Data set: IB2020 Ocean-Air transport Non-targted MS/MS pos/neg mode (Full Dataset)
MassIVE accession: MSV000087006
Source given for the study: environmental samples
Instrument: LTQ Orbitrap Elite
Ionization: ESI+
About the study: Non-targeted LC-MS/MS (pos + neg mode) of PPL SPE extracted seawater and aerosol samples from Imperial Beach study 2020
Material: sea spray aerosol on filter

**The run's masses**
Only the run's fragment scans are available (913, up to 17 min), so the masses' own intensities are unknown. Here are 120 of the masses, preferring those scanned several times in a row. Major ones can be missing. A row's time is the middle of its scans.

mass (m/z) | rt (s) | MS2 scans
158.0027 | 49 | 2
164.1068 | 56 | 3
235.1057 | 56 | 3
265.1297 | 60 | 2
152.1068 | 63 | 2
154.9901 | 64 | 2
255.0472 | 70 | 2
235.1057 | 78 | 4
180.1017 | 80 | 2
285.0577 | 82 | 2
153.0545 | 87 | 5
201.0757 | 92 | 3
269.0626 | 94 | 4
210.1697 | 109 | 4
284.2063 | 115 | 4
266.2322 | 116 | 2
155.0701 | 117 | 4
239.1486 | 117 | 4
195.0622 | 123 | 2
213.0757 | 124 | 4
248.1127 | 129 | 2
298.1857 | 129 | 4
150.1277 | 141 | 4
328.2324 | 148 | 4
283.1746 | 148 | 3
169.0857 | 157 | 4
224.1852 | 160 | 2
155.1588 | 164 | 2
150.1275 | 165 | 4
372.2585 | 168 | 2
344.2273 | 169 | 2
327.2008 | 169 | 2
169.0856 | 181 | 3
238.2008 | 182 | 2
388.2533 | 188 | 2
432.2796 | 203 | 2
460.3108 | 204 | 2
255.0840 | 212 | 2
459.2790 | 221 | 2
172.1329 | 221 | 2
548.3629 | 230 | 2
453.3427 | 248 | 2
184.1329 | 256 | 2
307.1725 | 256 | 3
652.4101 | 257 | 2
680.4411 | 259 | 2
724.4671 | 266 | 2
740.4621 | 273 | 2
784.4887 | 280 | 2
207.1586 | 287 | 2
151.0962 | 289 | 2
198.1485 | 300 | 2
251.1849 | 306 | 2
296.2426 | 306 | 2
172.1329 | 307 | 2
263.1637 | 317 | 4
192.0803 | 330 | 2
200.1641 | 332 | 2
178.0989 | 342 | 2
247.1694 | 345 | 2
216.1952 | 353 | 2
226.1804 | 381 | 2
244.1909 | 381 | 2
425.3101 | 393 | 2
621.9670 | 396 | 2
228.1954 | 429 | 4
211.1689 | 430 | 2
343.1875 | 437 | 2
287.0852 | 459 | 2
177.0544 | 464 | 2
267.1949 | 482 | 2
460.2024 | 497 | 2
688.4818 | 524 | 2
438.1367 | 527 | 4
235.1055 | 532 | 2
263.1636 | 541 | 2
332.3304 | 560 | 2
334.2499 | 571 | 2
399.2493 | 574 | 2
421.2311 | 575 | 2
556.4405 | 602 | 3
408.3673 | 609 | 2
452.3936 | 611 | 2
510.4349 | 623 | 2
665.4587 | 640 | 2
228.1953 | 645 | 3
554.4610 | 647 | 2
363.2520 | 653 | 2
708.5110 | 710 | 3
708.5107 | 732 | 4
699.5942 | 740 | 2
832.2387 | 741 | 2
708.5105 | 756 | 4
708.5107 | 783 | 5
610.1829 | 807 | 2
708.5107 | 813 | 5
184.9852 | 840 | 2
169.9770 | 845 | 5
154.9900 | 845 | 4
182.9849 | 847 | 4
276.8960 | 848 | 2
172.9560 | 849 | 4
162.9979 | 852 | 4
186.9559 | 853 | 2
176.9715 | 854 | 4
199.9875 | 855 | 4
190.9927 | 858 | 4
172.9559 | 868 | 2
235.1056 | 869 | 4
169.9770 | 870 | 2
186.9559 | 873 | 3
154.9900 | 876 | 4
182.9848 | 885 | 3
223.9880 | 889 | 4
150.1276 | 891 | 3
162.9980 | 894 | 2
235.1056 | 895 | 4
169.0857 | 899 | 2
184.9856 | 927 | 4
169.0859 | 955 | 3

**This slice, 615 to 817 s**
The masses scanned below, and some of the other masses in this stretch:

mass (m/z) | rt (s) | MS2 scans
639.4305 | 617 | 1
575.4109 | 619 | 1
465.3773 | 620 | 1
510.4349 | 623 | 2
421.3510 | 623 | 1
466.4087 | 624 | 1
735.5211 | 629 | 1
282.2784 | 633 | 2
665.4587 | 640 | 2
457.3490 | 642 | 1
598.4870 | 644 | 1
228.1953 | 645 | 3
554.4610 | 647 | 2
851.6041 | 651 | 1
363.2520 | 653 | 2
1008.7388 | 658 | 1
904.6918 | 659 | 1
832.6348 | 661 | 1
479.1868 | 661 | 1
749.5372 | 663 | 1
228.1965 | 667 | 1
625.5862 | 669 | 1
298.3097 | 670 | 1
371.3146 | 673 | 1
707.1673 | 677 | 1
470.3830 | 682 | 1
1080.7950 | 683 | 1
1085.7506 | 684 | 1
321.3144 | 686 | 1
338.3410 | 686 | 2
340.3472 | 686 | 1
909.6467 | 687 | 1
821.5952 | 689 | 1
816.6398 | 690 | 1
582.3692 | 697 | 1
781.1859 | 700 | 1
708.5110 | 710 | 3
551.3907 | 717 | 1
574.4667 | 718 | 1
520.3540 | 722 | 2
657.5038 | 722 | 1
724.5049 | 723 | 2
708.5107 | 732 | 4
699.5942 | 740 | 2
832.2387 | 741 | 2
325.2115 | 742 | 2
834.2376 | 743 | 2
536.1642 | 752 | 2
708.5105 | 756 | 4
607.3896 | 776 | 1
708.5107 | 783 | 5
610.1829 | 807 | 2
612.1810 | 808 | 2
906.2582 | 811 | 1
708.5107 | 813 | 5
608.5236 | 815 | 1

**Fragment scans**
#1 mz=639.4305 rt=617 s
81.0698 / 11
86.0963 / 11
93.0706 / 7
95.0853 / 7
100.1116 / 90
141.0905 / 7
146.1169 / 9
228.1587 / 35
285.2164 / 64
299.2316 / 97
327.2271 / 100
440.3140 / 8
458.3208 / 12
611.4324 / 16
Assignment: C33H59N4O8+; most likely C33H58N4O8 as [M+H]+. No structure assigned. (p = 0.94). Class: Peptidomimetics.
Peak formulas, by exact mass:
- 458.3208 = C23H44N3O6+
- 327.2271 = C17H31N2O4+
- 299.2316 = C16H31N2O3+
- 285.2164 = C15H29N2O3+
- 228.1587 = C12H22NO3+
- 146.1169 = C7H16NO2+
- 141.0905 = C8H13O2+
- 100.1116 = C6H14N+
- 95.0853 = C7H11+
- 86.0963 = C5H12N+
- 81.0698 = C6H9+

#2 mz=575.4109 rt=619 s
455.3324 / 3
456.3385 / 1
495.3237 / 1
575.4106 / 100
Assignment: C29H60NaO9+; most likely C29H60O9 as [M+Na]+. No structure assigned. (p = 0.84). Class: Organooxygen compounds. This ion alone may not settle the call.
Peak formulas, by exact mass:
- 575.4106 = C29H60NaO9+ (precursor)
- 455.3324 = C24H48NaO6+

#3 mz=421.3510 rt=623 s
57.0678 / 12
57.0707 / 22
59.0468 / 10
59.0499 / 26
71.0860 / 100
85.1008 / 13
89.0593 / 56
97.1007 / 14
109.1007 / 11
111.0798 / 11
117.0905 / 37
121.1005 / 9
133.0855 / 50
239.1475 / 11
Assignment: C23H49O6+; most likely C23H48O6 as [M+H]+. No structure assigned. (p = 0.94). Class: Organooxygen compounds.
Possible structures for C23H48O6 [M+H]+ (probability):
- CCCCCCCCOCC(C)OCC(C)OCC(C)OCC(C)OCC(C)O (in silico), p=0.06
- CCCCCCCCOC(C)COC(C)COC(C)COC(C)COC(C)CO, p=0.05
- CCCCC(CC)COCC(C)OCC(C)OCC(C)OCC(C)OCC(C)O (in silico), p=0.04
- none of these, p=0.85
Peak formulas, by exact mass:
- 239.1475 = C10H23O6+
- 121.1005 = C9H13+
- 117.0905 = C6H13O2+
- 111.0798 = C7H11O+
- 109.1007 = C8H13+
- 97.1007 = C7H13+
- 85.1008 = C6H13+
- 71.0860 = C5H11+
- 59.0499 = C3H7O+

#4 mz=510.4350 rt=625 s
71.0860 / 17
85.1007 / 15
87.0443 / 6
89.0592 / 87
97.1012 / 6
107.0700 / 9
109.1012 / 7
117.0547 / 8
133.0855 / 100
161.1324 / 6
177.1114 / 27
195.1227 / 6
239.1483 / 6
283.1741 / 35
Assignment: C27H60NO7+; most likely C27H56O7 as [M+NH4]+. No structure assigned. (p = 0.94). Class: Organooxygen compounds.
Possible structures for C27H56O7 [M+NH4]+ (probability):
- CCCCCCCCCCCCCCCOCCOCCOCCOCCOCCOCCO, p=0.50
- none of these, p=0.50
Peak formulas, by exact mass:
- 283.1741 = C12H27O7+
- 239.1483 = C10H23O6+
- 195.1227 = C8H19O5+
- 161.1324 = C12H17+
- 117.0547 = C5H9O3+
- 109.1012 = C8H13+
- 107.0700 = C4H11O3+
- 97.1012 = C7H13+
- 87.0443 = C4H7O2+
- 85.1007 = C6H13+
- 71.0860 = C5H11+

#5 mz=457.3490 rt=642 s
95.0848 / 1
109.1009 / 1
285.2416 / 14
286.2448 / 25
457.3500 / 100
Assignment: The ion is C24H50NaO6+. This ion alone may not settle the call.

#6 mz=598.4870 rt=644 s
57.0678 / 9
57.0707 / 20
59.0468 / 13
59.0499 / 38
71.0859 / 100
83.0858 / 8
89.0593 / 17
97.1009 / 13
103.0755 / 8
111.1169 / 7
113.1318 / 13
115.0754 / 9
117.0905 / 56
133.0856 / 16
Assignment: C31H68NO9+; most likely C31H64O9 as [M+NH4]+. No structure assigned. (p = 0.92). Class: Organooxygen compounds.
Peak formulas, by exact mass:
- 117.0905 = C6H13O2+
- 115.0754 = C6H11O2+
- 113.1318 = C8H17+
- 111.1169 = C8H15+
- 103.0755 = C5H11O2+
- 97.1009 = C7H13+
- 83.0858 = C6H11+
- 71.0859 = C5H11+
- 59.0499 = C3H7O+
- 57.0707 = C4H9+

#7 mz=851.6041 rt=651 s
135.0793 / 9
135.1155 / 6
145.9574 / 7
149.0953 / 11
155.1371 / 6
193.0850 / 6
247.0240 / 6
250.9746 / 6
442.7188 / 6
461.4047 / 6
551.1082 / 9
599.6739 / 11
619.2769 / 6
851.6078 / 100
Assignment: Tentative composition C43H88NaO14+. This ion alone may not settle the call.

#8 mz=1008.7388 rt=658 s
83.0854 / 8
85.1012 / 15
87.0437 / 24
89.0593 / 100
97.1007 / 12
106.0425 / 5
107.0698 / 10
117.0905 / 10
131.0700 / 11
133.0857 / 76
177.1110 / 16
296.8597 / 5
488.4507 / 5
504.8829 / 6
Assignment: Tentatively CCCCCCCCCCCCCCCCOCCOCCOCCOCCOCCOCCOCCOCCOCCOCCOCCOCCOCCOCCOCCOCCOCCO or a related isomer (C50H102O18, [M+NH4]+). (p = 0.53).
Peak formulas, by exact mass:
- 177.1110 = C8H17O4+
- 133.0857 = C6H13O3+
- 131.0700 = C6H11O3+
- 117.0905 = C6H13O2+
- 107.0698 = C4H11O3+
- 97.1007 = C7H13+
- 89.0593 = C4H9O2+
- 87.0437 = C4H7O2+
- 85.1012 = C6H13+
- 83.0854 = C6H11+

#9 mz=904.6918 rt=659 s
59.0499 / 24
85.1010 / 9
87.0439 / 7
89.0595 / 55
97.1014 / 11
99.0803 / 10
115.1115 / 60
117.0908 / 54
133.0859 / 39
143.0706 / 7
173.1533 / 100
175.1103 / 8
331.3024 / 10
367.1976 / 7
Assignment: By mass alone: 173.1533 C10H21O2+, 133.0859 C6H13O3+, 117.0908 C6H13O2+, 115.1115 C7H15O+, 99.0803 C6H11O+, 97.1014 C7H13+, 89.0595 C4H9O2+, 87.0439 C4H7O2+, 85.1010 C6H13+. Possible markers: 133.0859 (polyethylene glycol unit), 89.0595 (polyethylene glycol unit). No confident formula. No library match.

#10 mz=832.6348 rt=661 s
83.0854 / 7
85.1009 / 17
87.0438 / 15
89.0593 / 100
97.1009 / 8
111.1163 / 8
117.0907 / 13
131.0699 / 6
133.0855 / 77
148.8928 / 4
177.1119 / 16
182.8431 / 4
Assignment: C42H90NO14+; most likely C42H86O14 as [M+NH4]+. No structure assigned. (p = 0.95). Class: Organooxygen compounds.
Peak formulas, by exact mass:
- 177.1119 = C8H17O4+
- 133.0855 = C6H13O3+
- 131.0699 = C6H11O3+
- 117.0907 = C6H13O2+
- 111.1163 = C8H15+
- 97.1009 = C7H13+
- 89.0593 = C4H9O2+
- 87.0438 = C4H7O2+
- 85.1009 = C6H13+
- 83.0854 = C6H11+

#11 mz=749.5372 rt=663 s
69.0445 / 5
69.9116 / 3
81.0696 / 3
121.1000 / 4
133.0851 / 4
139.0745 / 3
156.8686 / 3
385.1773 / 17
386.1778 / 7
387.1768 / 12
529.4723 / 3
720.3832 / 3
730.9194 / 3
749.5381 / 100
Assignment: The ion is C38H78NaO12+. This ion alone may not settle the call.

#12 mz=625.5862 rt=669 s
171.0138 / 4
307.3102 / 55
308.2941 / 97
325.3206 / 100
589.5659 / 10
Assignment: The ion is C38H77N2O4+. (p = 0.97). Class: Fatty Acyls.
Peak formulas, by exact mass:
- 589.5659 = C38H73N2O2+ (2 H2O lost)
- 325.3206 = C20H41N2O+
- 308.2941 = C20H38NO+
- 307.3102 = C20H39N2+

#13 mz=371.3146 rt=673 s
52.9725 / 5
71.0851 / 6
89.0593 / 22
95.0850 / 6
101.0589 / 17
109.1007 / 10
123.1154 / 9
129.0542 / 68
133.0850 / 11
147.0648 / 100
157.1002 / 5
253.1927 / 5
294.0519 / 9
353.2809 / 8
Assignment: [M+H]+ of C22H42O4, probably Di(2-ethylhexyl) adipate, CCCCC(CC)COC(=O)CCCCC(=O)OCC(CC)CCCC. (p = 0.80). Class: Fatty Acyls.
Possible structures for C22H42O4 [M+H]+ (probability):
- Di(2-ethylhexyl) adipate, CCCCC(CC)COC(=O)CCCCC(=O)OCC(CC)CCCC, p=0.80
- none of these, p=0.20
Peak formulas, by exact mass:
- 157.1002 = C12H13+
- 147.0648 = C6H11O4+
- 129.0542 = C6H9O3+
- 109.1007 = C8H13+
- 101.0589 = C5H9O2+
- 95.0850 = C7H11+
- 71.0851 = C5H11+

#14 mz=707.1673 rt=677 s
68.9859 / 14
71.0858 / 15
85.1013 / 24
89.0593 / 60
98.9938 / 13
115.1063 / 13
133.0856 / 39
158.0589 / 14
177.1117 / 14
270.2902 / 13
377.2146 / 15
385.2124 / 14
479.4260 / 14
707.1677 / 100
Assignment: By mass alone: 133.0856 C6H13O3+, 89.0593 C4H9O2+, 85.1013 C6H13+, 71.0858 C5H11+. Possible markers: 133.0856 (polyethylene glycol unit), 89.0593 (polyethylene glycol unit). No confident formula. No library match.

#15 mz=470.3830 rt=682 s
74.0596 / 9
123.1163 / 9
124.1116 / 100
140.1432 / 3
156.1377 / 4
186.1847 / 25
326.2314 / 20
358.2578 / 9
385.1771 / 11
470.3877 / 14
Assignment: Tentative composition C27H52NO5+. (p = 0.86).
Peak formulas, by exact mass:
- 470.3877 = C27H52NO5+ (precursor)
- 358.2578 = C19H36NO5+
- 326.2314 = C18H32NO4+
- 186.1847 = C11H24NO+
- 124.1116 = C8H14N+
- 123.1163 = C9H15+
- 74.0596 = C3H8NO+

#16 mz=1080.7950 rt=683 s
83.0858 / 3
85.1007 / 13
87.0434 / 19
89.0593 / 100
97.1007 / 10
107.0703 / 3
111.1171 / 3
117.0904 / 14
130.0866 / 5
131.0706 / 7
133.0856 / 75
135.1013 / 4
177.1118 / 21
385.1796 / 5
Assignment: C54H114NO19+; most likely C54H110O19 as [M+NH4]+. No structure assigned. (p = 0.87). Class: Organooxygen compounds.
Possible structures for C54H110O19 [M+NH4]+ (probability):
- CCCCCCCCCCCCCCCCCCOCCOCCOCCOCCOCCOCCOCCOCCOCCOCCOCCOCCOCCOCCOCCOCCOCCOCCO, p=0.48
- none of these, p=0.52
Peak formulas, by exact mass:
- 385.1796 = C26H25O3+
- 177.1118 = C8H17O4+
- 133.0856 = C6H13O3+
- 131.0706 = C6H11O3+
- 117.0904 = C6H13O2+
- 97.1007 = C7H13+
- 89.0593 = C4H9O2+
- 87.0434 = C4H7O2+
- 85.1007 = C6H13+

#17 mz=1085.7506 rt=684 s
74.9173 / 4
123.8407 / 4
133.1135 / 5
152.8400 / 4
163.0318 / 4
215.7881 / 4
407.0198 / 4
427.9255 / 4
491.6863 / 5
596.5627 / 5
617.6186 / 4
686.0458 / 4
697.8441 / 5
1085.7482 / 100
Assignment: Comes out with scan 16, and together they fit one molecule, C54H110O19, as [M+NH4]+ there and [M+Na]+ here. So this ion is probably C54H110NaO19+.

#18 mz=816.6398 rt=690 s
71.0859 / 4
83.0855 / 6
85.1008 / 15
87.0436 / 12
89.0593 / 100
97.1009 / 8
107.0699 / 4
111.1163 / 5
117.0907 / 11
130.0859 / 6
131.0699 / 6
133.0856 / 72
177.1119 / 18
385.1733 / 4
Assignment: C42H90NO13+; most likely C42H86O13 as [M+NH4]+. No structure assigned. (p = 0.94). Class: Organooxygen compounds.
Peak formulas, by exact mass:
- 177.1119 = C8H17O4+
- 133.0856 = C6H13O3+
- 131.0699 = C6H11O3+
- 117.0907 = C6H13O2+
- 111.1163 = C8H15+
- 107.0699 = C4H11O3+
- 97.1009 = C7H13+
- 89.0593 = C4H9O2+
- 87.0436 = C4H7O2+
- 85.1008 = C6H13+
- 83.0855 = C6H11+

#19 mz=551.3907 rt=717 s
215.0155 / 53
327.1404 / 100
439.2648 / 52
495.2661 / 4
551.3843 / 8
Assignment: C30H56NaO7+; most likely C30H56O7 as [M+Na]+. No structure assigned. (p = 0.83).
Possible structures for C30H56O7 [M+Na]+ (probability):
- tris(2-ethylhexyl) 2-hydroxypropane-1,2,3-tricarboxylate, CCCCC(CC)COC(=O)CC(O)(CC(=O)OCC(CC)CCCC)C(=O)OCC(CC)CCCC, p=0.10
- trioctan-3-yl 2-hydroxypropane-1,2,3-tricarboxylate, CCCCCC(CC)OC(=O)CC(O)(CC(=O)OC(CC)CCCCC)C(=O)OC(CC)CCCCC, p=0.07
- CC(C)(C)CC(C)(C)OC(=O)CC(O)(CC(=O)OC(C)(C)CC(C)(C)C)C(=O)OC(C)(C)CC(C)(C)C, p=0.06
- trioctan-4-yl 2-hydroxypropane-1,2,3-tricarboxylate, CCCCC(CCC)OC(=O)CC(O)(CC(=O)OC(CCC)CCCC)C(=O)OC(CCC)CCCC, p=0.05
- trioctan-2-yl 2-hydroxypropane-1,2,3-tricarboxylate, CCCCCCC(C)OC(=O)CC(O)(CC(=O)OC(C)CCCCCC)C(=O)OC(C)CCCCCC, p=0.04
- none of these, p=0.68
Peak formulas, by exact mass:
- 551.3843 = C30H56NaO7+ (precursor)
- 439.2648 = C22H40NaO7+
- 327.1404 = C14H24NaO7+
- 215.0155 = C6H8NaO7+

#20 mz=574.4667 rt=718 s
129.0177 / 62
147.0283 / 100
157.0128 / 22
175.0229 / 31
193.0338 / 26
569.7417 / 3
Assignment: Tentative composition C32H64NO7+. (p = 0.79).
Peak formulas, by exact mass:
- 193.0338 = C6H9O7+
- 175.0229 = C6H7O6+
- 157.0128 = C6H5O5+
- 147.0283 = C5H7O5+
- 129.0177 = C5H5O4+

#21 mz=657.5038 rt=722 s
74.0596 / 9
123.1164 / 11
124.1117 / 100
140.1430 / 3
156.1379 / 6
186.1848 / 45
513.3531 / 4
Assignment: Formula candidates: C36H69N2O8+ 0.76. Assuming C36H69N2O8+: peaks explained: 513.3531 C27H49N2O7+, 186.1848 C11H24NO+, 156.1379 C9H18NO+, 124.1117 C8H14N+, 123.1164 C9H15+, 74.0596 C3H8NO+. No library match.

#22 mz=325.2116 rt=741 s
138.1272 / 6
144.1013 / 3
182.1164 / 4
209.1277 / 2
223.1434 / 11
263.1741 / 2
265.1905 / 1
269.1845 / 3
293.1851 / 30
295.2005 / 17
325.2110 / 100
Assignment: The ion is C17H29N2O4+. (p = 0.99).
Peak formulas, by exact mass:
- 325.2110 = C17H29N2O4+ (precursor)
- 295.2005 = C16H27N2O3+ (CH2O lost)
- 293.1851 = C16H25N2O3+ (CH4O lost)
- 269.1845 = C14H25N2O3+ (C3H4O lost)
- 263.1741 = C15H23N2O2+ (C2H6O2 lost)
- 223.1434 = C12H19N2O2+
- 209.1277 = C11H17N2O2+
- 182.1164 = C10H16NO2+
- 144.1013 = C7H14NO2+
- 138.1272 = C9H16N+

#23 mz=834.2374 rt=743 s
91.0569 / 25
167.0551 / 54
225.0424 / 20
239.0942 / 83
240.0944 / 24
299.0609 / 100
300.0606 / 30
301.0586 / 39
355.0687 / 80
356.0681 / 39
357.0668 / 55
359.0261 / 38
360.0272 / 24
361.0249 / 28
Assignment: No confident formula. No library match.

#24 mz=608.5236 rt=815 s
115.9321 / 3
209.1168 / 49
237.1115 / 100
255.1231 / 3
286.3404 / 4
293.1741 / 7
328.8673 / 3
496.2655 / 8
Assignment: Tentative composition C37H70NO5+. (p = 0.59).
Peak formulas, by exact mass:
- 293.1741 = C17H25O4+
- 237.1115 = C13H17O4+
- 209.1168 = C12H17O3+

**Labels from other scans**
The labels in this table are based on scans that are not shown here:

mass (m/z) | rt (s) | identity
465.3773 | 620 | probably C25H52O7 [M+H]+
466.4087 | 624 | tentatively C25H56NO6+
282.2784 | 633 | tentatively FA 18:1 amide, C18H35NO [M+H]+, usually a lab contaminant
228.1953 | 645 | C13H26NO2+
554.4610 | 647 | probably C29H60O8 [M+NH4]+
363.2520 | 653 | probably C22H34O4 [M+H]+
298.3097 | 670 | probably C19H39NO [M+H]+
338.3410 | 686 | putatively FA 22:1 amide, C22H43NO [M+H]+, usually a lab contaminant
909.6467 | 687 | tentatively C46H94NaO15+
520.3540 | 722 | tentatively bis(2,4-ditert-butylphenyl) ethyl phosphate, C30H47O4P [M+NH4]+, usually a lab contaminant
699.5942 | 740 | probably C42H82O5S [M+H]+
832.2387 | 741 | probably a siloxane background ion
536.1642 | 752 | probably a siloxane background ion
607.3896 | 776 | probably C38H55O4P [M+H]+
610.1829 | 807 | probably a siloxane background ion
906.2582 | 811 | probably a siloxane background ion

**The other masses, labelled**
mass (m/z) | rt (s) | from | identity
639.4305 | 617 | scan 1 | probably C33H58N4O8 [M+H]+
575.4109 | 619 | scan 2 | probably C29H60O9 [M+Na]+
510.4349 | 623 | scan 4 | probably C27H56O7 [M+NH4]+
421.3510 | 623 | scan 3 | probably C23H48O6 [M+H]+
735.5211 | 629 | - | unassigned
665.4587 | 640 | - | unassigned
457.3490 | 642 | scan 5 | probably C24H50NaO6+
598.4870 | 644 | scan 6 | probably C31H64O9 [M+NH4]+
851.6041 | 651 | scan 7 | tentatively C43H88NaO14+
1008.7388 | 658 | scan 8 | tentatively CCCCCCCCCCCCCCCCOCCOCCOCCOCCOCCOCCOCCOCCOCCOCCOCCOCCOCCOCCOCCOCCOCCO or an isomer, C50H102O18 [M+NH4]+, usually a lab contaminant
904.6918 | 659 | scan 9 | unassigned
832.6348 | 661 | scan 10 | probably C42H86O14 [M+NH4]+
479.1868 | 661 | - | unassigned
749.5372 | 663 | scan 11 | probably C38H78NaO12+
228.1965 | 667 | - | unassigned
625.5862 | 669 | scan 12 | C38H77N2O4+
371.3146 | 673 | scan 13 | likely Di(2-ethylhexyl) adipate, C22H42O4 [M+H]+, usually a lab contaminant
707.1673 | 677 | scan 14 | unassigned
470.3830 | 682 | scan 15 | tentatively C27H52NO5+
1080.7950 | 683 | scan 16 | probably C54H110O19 [M+NH4]+
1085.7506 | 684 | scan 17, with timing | probably [M+Na]+ of the molecule that gives 1080.7950 (C54H110O19)
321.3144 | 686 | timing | probably [M+H-NH3]+ of the molecule that gives 338.3410 (putatively FA 22:1 amide), usually a lab contaminant
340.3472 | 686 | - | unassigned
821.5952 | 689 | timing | probably [M+Na]+ of the molecule that gives 816.6398 (C42H86O13)
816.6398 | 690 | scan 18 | probably C42H86O13 [M+NH4]+
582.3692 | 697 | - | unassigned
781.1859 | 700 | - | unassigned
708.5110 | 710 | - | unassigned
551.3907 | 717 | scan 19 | probably C30H56O7 [M+Na]+
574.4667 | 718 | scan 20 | tentatively C32H64NO7+
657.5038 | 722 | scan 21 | unassigned
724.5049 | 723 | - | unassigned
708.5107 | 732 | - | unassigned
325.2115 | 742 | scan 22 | C17H29N2O4+
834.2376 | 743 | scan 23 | unassigned
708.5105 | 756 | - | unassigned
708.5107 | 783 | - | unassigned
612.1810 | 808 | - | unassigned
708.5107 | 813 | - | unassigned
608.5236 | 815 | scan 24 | tentatively C37H70NO5+

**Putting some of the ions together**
- At 683 s, 2 masses probably come from one molecule, C54H110O19: 1080.7950 [M+NH4]+ and 1085.7506 [M+Na]+.
- At 686 s, 2 masses probably come from one molecule, putatively FA 22:1 amide (C22H43NO), usually a lab contaminant: 338.3410 [M+H]+ and 321.3144 [M+H-NH3]+.
- At 690 s, 2 masses probably come from one molecule, C42H86O13: 816.6398 [M+NH4]+ and 821.5952 [M+Na]+.